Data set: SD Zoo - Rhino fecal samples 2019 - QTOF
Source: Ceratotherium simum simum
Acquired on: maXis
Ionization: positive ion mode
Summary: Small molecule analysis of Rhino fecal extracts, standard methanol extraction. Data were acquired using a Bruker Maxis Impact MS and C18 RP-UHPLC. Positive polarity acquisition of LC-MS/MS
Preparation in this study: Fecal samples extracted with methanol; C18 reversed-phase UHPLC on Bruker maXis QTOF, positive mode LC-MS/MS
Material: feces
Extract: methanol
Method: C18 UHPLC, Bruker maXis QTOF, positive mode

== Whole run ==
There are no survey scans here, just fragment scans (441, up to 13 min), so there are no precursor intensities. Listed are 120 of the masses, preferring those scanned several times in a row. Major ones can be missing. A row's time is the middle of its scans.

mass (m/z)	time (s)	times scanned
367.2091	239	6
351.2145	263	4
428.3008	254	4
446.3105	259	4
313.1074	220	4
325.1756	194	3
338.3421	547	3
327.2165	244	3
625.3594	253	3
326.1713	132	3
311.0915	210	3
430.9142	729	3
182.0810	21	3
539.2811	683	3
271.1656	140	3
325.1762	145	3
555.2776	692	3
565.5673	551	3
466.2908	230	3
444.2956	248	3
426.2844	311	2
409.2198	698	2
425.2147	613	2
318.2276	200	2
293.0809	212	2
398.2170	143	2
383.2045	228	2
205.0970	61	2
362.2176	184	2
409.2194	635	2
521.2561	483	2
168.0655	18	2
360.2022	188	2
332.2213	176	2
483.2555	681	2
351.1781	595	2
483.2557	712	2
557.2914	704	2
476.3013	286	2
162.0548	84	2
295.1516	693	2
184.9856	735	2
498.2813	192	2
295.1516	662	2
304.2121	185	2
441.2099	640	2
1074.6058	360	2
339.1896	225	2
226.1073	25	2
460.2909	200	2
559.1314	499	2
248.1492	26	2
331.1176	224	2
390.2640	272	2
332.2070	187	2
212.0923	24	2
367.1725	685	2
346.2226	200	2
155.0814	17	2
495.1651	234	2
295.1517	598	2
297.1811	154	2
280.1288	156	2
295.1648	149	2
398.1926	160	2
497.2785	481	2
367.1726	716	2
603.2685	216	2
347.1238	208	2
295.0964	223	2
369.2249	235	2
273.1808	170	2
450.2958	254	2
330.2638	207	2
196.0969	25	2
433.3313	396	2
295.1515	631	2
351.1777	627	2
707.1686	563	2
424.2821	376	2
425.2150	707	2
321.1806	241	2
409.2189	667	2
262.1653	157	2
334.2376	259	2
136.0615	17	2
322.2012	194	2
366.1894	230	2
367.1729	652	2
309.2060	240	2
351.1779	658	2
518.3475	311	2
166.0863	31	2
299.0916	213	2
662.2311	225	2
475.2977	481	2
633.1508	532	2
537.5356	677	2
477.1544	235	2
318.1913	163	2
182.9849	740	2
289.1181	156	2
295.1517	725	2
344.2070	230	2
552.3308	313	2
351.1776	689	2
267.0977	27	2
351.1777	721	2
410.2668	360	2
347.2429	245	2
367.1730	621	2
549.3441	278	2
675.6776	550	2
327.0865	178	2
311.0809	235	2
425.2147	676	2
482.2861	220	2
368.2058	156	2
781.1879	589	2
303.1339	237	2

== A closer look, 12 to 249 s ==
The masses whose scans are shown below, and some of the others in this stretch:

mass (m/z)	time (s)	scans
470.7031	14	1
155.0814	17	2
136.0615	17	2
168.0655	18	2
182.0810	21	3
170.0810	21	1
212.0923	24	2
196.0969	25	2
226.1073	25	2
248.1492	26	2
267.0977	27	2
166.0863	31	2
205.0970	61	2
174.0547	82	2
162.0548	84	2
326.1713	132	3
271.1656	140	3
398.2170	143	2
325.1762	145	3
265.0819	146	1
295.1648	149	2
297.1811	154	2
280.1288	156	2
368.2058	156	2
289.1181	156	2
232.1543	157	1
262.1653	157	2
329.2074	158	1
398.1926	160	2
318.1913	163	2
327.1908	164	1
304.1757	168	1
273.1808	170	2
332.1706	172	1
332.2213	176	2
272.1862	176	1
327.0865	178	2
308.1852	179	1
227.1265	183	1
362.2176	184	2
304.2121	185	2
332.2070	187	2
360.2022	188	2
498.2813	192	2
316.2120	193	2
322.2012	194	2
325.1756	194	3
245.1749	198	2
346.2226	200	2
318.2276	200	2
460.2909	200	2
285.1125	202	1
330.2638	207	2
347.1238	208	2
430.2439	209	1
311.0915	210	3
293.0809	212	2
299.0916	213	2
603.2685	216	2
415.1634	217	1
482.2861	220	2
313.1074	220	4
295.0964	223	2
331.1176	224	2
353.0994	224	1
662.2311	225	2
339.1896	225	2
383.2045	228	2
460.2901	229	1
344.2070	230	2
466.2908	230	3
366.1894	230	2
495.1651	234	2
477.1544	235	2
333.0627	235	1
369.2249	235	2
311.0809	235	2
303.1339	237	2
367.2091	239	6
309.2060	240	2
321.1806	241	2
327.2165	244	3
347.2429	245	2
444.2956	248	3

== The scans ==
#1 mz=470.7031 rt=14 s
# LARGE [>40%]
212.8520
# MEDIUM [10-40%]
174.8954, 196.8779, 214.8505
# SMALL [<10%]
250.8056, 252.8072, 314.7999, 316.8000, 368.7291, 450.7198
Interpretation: Reads as inorganic or metal-containing ion. (p = 0.65)

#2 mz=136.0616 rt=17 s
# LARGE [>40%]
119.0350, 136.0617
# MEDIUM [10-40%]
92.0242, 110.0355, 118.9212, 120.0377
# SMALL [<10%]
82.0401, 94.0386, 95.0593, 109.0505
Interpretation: Composition C5H6N5+; not identified further. (p = 1.00) Class: Imidazopyrimidines.

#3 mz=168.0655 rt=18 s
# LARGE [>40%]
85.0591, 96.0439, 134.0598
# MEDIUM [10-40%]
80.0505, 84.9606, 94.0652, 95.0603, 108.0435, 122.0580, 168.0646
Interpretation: Composition C8H10NO3+; not identified further. This scan alone may not settle the call.

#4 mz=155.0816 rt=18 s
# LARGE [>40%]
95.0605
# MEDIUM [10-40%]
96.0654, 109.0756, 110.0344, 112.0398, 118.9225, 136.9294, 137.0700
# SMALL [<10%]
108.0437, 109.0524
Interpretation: Likely formula C7H10N2O2 ([M+H]+, ion C7H11N2O2+). (p = 0.97)

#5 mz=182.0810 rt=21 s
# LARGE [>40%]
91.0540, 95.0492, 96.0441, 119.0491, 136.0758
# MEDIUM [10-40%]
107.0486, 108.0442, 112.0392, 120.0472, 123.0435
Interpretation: Assigned ions: 136.0758 C8H10NO+, 119.0491 C8H7O+, 91.0540 C7H7+. Formula C9H11NO3, ion [M+H]+. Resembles Tyrosine (NC(Cc1ccc(O)cc1)C(=O)O) but not peak for peak; possibly an isomer. Ambiguous: 3-Hydroxyphenylalanine (NC(Cc1cccc(O)c1)C(=O)O) fits too.

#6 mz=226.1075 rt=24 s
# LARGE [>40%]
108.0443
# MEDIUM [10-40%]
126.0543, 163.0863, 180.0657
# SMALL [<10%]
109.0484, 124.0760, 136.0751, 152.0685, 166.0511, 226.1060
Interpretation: Composition C11H16NO4+; not identified further. (p = 0.93)

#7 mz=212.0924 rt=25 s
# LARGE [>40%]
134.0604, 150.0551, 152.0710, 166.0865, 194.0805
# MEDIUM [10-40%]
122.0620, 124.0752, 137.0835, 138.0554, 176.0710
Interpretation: Peaks explained: 194.0805 C10H12NO3+, 166.0865 C9H12NO2+, 152.0710 C8H10NO2+, 150.0551 C8H8NO2+, 134.0604 C8H8NO+, 124.0752 C7H10NO+. Likely formula C10H13NO4 ([M+H]+, ion C10H14NO4+). (p = 0.92).
Possible structures for C10H13NO4 [M+H]+ (probability): Cc1ncc(CCC(=O)O)c(CO)c1O 33%; Cc1ncc(CO)c(CCC(=O)O)c1O 7%; other 60%

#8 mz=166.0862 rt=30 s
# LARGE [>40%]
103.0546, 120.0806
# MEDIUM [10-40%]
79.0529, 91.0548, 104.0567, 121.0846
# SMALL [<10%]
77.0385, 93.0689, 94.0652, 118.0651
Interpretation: [M+H]+, C9H11NO2, NC(Cc1ccccc1)C(=O)O, Phenylalanine [level 2]

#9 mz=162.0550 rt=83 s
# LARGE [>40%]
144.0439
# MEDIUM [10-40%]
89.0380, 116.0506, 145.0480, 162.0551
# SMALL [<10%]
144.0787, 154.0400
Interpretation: Likely formula C9H7NO2 ([M+H]+, ion C9H8NO2+). (p = 1.00).
Possible structures for C9H7NO2 [M+H]+ (probability): 2,4-Quinolinediol, Oc1cc(O)c2ccccc2n1 19%; 2,8-Quinolinediol, O=c1ccc2cccc(O)c2[nH]1 6%; quinoline-2,6-diol, Oc1ccc2nc(O)ccc2c1 4%; 7-hydroxy-1H-quinolin-2-one, O=c1ccc2ccc(O)cc2[nH]1 4%; other 67%

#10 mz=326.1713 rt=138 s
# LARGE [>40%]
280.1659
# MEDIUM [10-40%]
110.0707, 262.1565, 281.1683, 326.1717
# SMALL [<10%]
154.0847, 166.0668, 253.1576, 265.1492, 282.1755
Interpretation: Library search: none. Formula candidates: C15H24N3O5+, score 0.32. Precursor loses CH2O2 to 280.1659. Fragments with one fitting formula: 110.0707 C5H8N3+. Often a marker: 110.0707 (histidine immonium); isomers are possible.

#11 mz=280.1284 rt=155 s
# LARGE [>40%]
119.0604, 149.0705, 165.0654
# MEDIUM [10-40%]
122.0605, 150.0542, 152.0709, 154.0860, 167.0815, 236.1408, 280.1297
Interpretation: Fragment formulas: 165.0654 C8H9N2O2+, 149.0705 C8H9N2O+. Composition C13H18N3O4+; not identified further. (p = 0.93).
Possible structures for C13H17N3O4 [M+H]+ (probability): Cc1ncc(CO)c(C=NN2CCCC2C(=O)O)c1O (in silico) 12%; other 88%

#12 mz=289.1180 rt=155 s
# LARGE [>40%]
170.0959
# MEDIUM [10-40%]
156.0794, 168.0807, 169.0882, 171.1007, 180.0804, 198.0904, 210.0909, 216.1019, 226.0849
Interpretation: Likely formula C15H16N2O4 ([M+H]+, ion C15H17N2O4+). (p = 0.97).
Possible structures for C15H16N2O4 [M+H]+ (probability): O=C(O)CCC1NC(C(=O)O)Cc2c1[nH]c1ccccc21 49%; O=C(O)CCC1(C(=O)O)NCCc2c1[nH]c1ccccc21 9%; other 42%

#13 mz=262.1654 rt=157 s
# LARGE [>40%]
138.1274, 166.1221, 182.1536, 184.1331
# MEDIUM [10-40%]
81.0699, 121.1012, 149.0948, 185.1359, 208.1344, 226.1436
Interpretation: Likely formula C12H23NO5 ([M+H]+, ion C12H24NO5+). (p = 0.96)

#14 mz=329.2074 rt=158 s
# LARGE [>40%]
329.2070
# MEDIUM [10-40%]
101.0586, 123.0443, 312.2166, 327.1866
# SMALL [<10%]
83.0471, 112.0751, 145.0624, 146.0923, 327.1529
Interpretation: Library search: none. No confident formula. Fragments with one fitting formula: 123.0443 C7H7O2+.

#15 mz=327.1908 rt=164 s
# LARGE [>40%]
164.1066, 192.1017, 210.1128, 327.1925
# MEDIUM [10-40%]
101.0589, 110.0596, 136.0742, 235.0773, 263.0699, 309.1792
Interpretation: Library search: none. Formula candidates: C16H27N2O5+, score 0.58. The first would be C16H26N2O5 as [M+H]+. Precursor loses H2O to 309.1792. Fragments with one fitting formula: 164.1066 C10H14NO+.

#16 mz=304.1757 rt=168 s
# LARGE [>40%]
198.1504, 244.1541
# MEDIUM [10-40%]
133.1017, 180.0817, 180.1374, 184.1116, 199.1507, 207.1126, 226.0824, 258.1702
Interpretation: Assigned ions: 258.1702 C13H24NO4+, 244.1541 C12H22NO4+, 184.1116 C13H14N+, 180.1374 C11H18NO+, 133.1017 C10H13+. Composition C14H26NO6+; not identified further.

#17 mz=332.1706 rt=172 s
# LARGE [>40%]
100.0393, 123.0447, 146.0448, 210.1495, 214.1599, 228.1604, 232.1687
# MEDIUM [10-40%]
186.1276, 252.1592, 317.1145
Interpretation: Best ion formula, uncertain: C15H26NO7+.

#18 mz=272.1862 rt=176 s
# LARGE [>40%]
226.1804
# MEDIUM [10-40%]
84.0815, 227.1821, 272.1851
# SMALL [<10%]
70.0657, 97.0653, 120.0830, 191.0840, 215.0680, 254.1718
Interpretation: Peaks explained: 226.1804 C13H24NO2+, 97.0653 C6H9O+, 84.0815 C5H10N+, 70.0657 C4H8N+. Likely formula C14H25NO4 ([M+H]+, ion C14H26NO4+). (p = 0.84)

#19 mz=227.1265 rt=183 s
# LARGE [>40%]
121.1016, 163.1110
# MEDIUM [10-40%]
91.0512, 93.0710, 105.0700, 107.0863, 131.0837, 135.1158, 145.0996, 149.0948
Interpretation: Best ion formula, uncertain: C10H20NaO4+. This spectrum alone may not be enough to confirm it. (p = 0.66)

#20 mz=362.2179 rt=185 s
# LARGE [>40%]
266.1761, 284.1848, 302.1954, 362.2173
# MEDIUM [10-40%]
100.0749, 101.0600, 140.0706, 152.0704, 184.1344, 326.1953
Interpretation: Fragment formulas: 326.1953 C17H28NO5+, 302.1954 C15H28NO5+, 284.1848 C15H26NO4+. Likely formula C17H31NO7 ([M+H]+, ion C17H32NO7+). (p = 0.98)

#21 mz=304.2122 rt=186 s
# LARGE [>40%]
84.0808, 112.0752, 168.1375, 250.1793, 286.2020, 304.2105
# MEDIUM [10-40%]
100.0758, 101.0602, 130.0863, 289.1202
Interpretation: Likely formula C15H29NO5 ([M+H]+, ion C15H30NO5+). (p = 0.95).
Possible structures for C15H29NO5 [M+H]+ (probability): O=C(O)CCCCCCCC(O)CNCCCCC(=O)O (in silico) 11%; other 89%

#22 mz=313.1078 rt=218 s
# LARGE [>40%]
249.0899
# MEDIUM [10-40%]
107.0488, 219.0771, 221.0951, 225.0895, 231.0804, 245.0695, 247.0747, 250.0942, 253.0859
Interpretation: Likely formula C18H16O5 ([M+H]+, ion C18H17O5+). (p = 0.91)

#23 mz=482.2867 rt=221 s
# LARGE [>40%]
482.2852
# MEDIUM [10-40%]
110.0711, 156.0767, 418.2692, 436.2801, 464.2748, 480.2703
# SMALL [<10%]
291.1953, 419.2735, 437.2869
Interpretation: Composition C24H40N3O7+; not identified further. (p = 0.93)

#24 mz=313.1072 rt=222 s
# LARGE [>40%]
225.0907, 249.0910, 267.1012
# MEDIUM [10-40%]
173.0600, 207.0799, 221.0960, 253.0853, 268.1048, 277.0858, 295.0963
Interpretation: Composition C18H17O5+; not identified further. (p = 1.00)

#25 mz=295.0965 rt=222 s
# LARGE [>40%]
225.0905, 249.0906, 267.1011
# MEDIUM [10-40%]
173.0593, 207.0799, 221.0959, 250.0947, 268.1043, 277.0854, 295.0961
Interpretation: Appears at about the same time as scan 22, and together they fit one molecule, C18H16O5, as [M+H]+ there and [M+H-H2O]+ here. The ion is then C18H15O4+.

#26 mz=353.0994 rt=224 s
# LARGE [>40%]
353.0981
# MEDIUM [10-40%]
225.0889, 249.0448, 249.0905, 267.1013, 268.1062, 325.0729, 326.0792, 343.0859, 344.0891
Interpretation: Best ion formula, uncertain: C18H18NaO6+. This scan alone may not settle the call.

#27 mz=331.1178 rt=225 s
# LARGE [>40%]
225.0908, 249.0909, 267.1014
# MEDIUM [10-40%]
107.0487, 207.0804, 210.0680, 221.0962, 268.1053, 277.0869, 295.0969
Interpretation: Assigned ions: 267.1014 C17H15O3+, 249.0909 C17H13O2+, 225.0908 C15H13O2+. Likely formula C18H18O6 ([M+H]+, ion C18H19O6+). (p = 1.00)

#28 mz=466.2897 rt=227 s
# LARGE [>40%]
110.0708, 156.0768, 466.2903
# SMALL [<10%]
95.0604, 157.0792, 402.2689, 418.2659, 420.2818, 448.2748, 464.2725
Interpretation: Best ion formula, uncertain: C24H40N3O6+. (p = 0.62)

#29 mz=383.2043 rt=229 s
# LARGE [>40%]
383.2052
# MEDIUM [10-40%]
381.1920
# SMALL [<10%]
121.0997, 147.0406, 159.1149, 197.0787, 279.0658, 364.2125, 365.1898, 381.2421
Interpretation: Best ion formula, uncertain: C24H31O2S+. This scan alone may not settle the call.

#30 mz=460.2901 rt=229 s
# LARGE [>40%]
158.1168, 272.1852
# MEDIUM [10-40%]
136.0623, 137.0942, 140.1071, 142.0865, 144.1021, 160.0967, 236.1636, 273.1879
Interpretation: Best ion formula, uncertain: C23H42NO8+. (p = 0.63)

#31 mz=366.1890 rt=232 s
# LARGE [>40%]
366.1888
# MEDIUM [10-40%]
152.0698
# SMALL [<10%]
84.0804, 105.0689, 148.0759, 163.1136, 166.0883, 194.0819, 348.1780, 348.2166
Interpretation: Composition C17H29NNaO6+; not identified further. Another ion of the same compound would help confirm this.

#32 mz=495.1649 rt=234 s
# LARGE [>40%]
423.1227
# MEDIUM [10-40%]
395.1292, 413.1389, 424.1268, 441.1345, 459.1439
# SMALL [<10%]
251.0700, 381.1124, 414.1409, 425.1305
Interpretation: Assigned product ions: 459.1439 C27H23O7+, 441.1345 C27H21O6+, 423.1227 C27H19O5+, 413.1389 C26H21O5+, 395.1292 C26H19O4+, 251.0700 C16H11O3+. Best ion formula, uncertain: C27H27O9+. (p = 0.52)

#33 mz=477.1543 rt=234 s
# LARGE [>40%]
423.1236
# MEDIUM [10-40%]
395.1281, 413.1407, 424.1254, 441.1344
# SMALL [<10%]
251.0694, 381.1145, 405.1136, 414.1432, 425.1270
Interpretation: Best ion formula, uncertain: C27H25O8+. This scan alone may not settle the call. (p = 0.80)

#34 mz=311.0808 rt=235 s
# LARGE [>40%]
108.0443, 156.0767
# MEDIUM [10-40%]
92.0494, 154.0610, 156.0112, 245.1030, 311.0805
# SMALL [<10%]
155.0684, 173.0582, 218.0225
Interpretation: Likely Sulfadimethoxine, COc1cc(NS(=O)(=O)c2ccc(N)cc2)nc(OC)n1 (C12H14N4O4S, [M+H]+). (p = 0.79). Class: Benzene and substituted derivatives.
Possible structures for C12H14N4O4S [M+H]+ (probability): Sulfadimethoxine, COc1cc(NS(=O)(=O)c2ccc(N)cc2)nc(OC)n1 79%; sulphamoprine, COc1cc(OC)nc(NS(=O)(=O)c2ccc(N)cc2)n1 9%; Sulfadoxine, COc1ncnc(NS(=O)(=O)c2ccc(N)cc2)c1OC 5%; other 7%

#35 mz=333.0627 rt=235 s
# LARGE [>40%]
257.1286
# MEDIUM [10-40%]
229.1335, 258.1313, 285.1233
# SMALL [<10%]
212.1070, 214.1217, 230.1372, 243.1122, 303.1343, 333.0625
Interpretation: Elutes with scan 34, and together they fit one molecule, C12H14N4O4S, as [M+H]+ there and [M+Na]+ here. So this ion is probably C12H14N4NaO4S+.

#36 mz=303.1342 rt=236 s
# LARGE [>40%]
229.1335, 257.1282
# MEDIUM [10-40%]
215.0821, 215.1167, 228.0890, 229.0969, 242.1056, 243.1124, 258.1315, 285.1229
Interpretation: Likely formula C16H18N2O4 ([M+H]+, ion C16H19N2O4+). (p = 0.97).
Possible structures for C16H18N2O4 [M+H]+ (probability): C=CC1=C(C)C(=O)NC1=CC1=C(C)C(CCC(=O)O)C(=O)N1 14%; C=CC1=C(C)C(=CC2=C(C)C(CCC(=O)O)C(=O)N2)NC1=O 13%; other 73%

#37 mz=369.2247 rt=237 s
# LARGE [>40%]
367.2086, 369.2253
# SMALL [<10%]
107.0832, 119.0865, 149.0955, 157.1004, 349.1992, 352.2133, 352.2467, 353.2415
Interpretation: Best ion formula, uncertain: C18H34NaO6+. This scan alone may not settle the call.

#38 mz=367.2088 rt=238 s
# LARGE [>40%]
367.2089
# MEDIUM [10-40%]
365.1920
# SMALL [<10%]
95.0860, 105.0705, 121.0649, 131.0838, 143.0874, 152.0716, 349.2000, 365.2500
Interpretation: Best ion formula, uncertain: C18H32NaO6+.

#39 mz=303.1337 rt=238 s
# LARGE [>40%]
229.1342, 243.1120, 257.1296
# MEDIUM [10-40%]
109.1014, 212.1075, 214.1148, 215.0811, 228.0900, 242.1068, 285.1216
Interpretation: Fragments: 243.1120 C14H15N2O2+, 229.1342 C14H17N2O+, 215.0811 C12H11N2O2+. Likely formula C16H18N2O4 ([M+H]+, ion C16H19N2O4+). (p = 0.93).
Possible structures for C16H18N2O4 [M+H]+ (probability): C=CC1=C(C)C(=O)NC1=CC1=C(C)C(CCC(=O)O)C(=O)N1 14%; C=CC1=C(C)C(=CC2=C(C)C(CCC(=O)O)C(=O)N2)NC1=O 13%; other 73%

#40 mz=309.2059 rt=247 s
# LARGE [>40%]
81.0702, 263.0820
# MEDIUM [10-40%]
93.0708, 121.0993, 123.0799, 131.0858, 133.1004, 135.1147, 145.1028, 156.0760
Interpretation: Assigned ions: 123.0799 C8H11O+, 81.0702 C6H9+. Best ion formula, uncertain: C18H29O4+. (p = 0.84)

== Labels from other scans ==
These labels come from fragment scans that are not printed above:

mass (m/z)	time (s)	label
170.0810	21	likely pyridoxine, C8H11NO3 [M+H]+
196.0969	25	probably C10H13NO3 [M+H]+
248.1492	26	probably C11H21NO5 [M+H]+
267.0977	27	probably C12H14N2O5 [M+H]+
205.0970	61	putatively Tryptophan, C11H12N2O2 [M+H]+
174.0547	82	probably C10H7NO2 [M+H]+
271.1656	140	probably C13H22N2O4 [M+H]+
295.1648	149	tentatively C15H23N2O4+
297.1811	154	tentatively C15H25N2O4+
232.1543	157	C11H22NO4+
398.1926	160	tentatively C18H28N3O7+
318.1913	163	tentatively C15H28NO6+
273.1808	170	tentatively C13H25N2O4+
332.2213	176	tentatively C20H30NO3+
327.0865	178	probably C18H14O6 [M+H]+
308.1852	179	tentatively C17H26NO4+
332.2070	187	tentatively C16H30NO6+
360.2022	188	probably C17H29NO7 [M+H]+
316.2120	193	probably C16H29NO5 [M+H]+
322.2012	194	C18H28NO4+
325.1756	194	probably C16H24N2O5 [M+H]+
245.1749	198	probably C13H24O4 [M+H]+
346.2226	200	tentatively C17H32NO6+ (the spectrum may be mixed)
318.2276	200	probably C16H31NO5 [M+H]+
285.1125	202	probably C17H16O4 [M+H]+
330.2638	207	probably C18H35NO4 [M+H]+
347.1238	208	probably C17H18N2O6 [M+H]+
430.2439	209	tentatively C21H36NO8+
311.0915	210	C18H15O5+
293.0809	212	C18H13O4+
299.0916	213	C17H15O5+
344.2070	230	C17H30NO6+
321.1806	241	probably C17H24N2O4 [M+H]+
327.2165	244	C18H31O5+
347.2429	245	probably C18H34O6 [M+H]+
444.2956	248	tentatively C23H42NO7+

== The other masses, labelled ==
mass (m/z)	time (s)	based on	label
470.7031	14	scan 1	probably an inorganic or metal-containing ion
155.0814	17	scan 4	probably C7H10N2O2 [M+H]+
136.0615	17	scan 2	C5H6N5+
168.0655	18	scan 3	probably C8H10NO3+
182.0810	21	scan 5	tentatively Tyrosine or an isomer, C9H11NO3 [M+H]+
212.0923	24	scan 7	probably C10H13NO4 [M+H]+
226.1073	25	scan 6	C11H16NO4+
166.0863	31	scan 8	putatively Phenylalanine, C9H11NO2 [M+H]+
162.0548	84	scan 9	probably C9H7NO2 [M+H]+
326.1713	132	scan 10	unknown
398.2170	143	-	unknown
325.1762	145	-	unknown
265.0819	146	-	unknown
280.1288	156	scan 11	C13H18N3O4+
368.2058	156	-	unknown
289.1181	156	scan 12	probably C15H16N2O4 [M+H]+
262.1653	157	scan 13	probably C12H23NO5 [M+H]+
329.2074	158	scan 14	unknown
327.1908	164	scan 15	unknown
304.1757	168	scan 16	probably C14H26NO6+
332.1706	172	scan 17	tentatively C15H26NO7+
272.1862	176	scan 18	probably C14H25NO4 [M+H]+
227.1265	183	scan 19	tentatively C10H20NaO4+
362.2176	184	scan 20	probably C17H31NO7 [M+H]+
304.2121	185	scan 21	probably C15H29NO5 [M+H]+
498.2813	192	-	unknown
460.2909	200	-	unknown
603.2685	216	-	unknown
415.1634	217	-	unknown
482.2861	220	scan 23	C24H40N3O7+
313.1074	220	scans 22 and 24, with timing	probably [M+H-H2O]+ of the molecule that gives 331.1176 (C18H18O6)
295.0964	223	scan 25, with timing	probably [M+H-2H2O]+ of the molecule that gives 331.1176 (C18H18O6)
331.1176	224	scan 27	probably C18H18O6 [M+H]+
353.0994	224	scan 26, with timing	probably [M+Na]+ of the molecule that gives 331.1176 (C18H18O6)
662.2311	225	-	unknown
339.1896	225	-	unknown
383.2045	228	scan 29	tentatively C24H31O2S+
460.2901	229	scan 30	tentatively C23H42NO8+
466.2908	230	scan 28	tentatively C24H40N3O6+
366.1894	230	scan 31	probably C17H29NNaO6+
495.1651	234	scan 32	tentatively C27H27O9+
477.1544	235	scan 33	tentatively C27H25O8+
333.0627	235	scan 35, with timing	probably [M+Na]+ of the molecule that gives 311.0809 (likely Sulfadimethoxine), often an added standard
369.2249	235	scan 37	tentatively C18H34NaO6+
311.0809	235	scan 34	likely Sulfadimethoxine, C12H14N4O4S [M+H]+, often an added standard
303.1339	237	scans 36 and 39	probably C16H18N2O4 [M+H]+
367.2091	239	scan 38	tentatively C18H32NaO6+
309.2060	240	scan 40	tentatively C18H29O4+

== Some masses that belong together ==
- At 224 s, 4 masses probably come from one molecule, C18H18O6: 331.1176 [M+H]+, 353.0994 [M+Na]+, 313.1074 [M+H-H2O]+ and 295.0964 [M+H-2H2O]+.
- At 235 s, 2 masses probably come from one molecule, likely Sulfadimethoxine (C12H14N4O4S), often an added standard: 311.0809 [M+H]+ and 333.0627 [M+Na]+.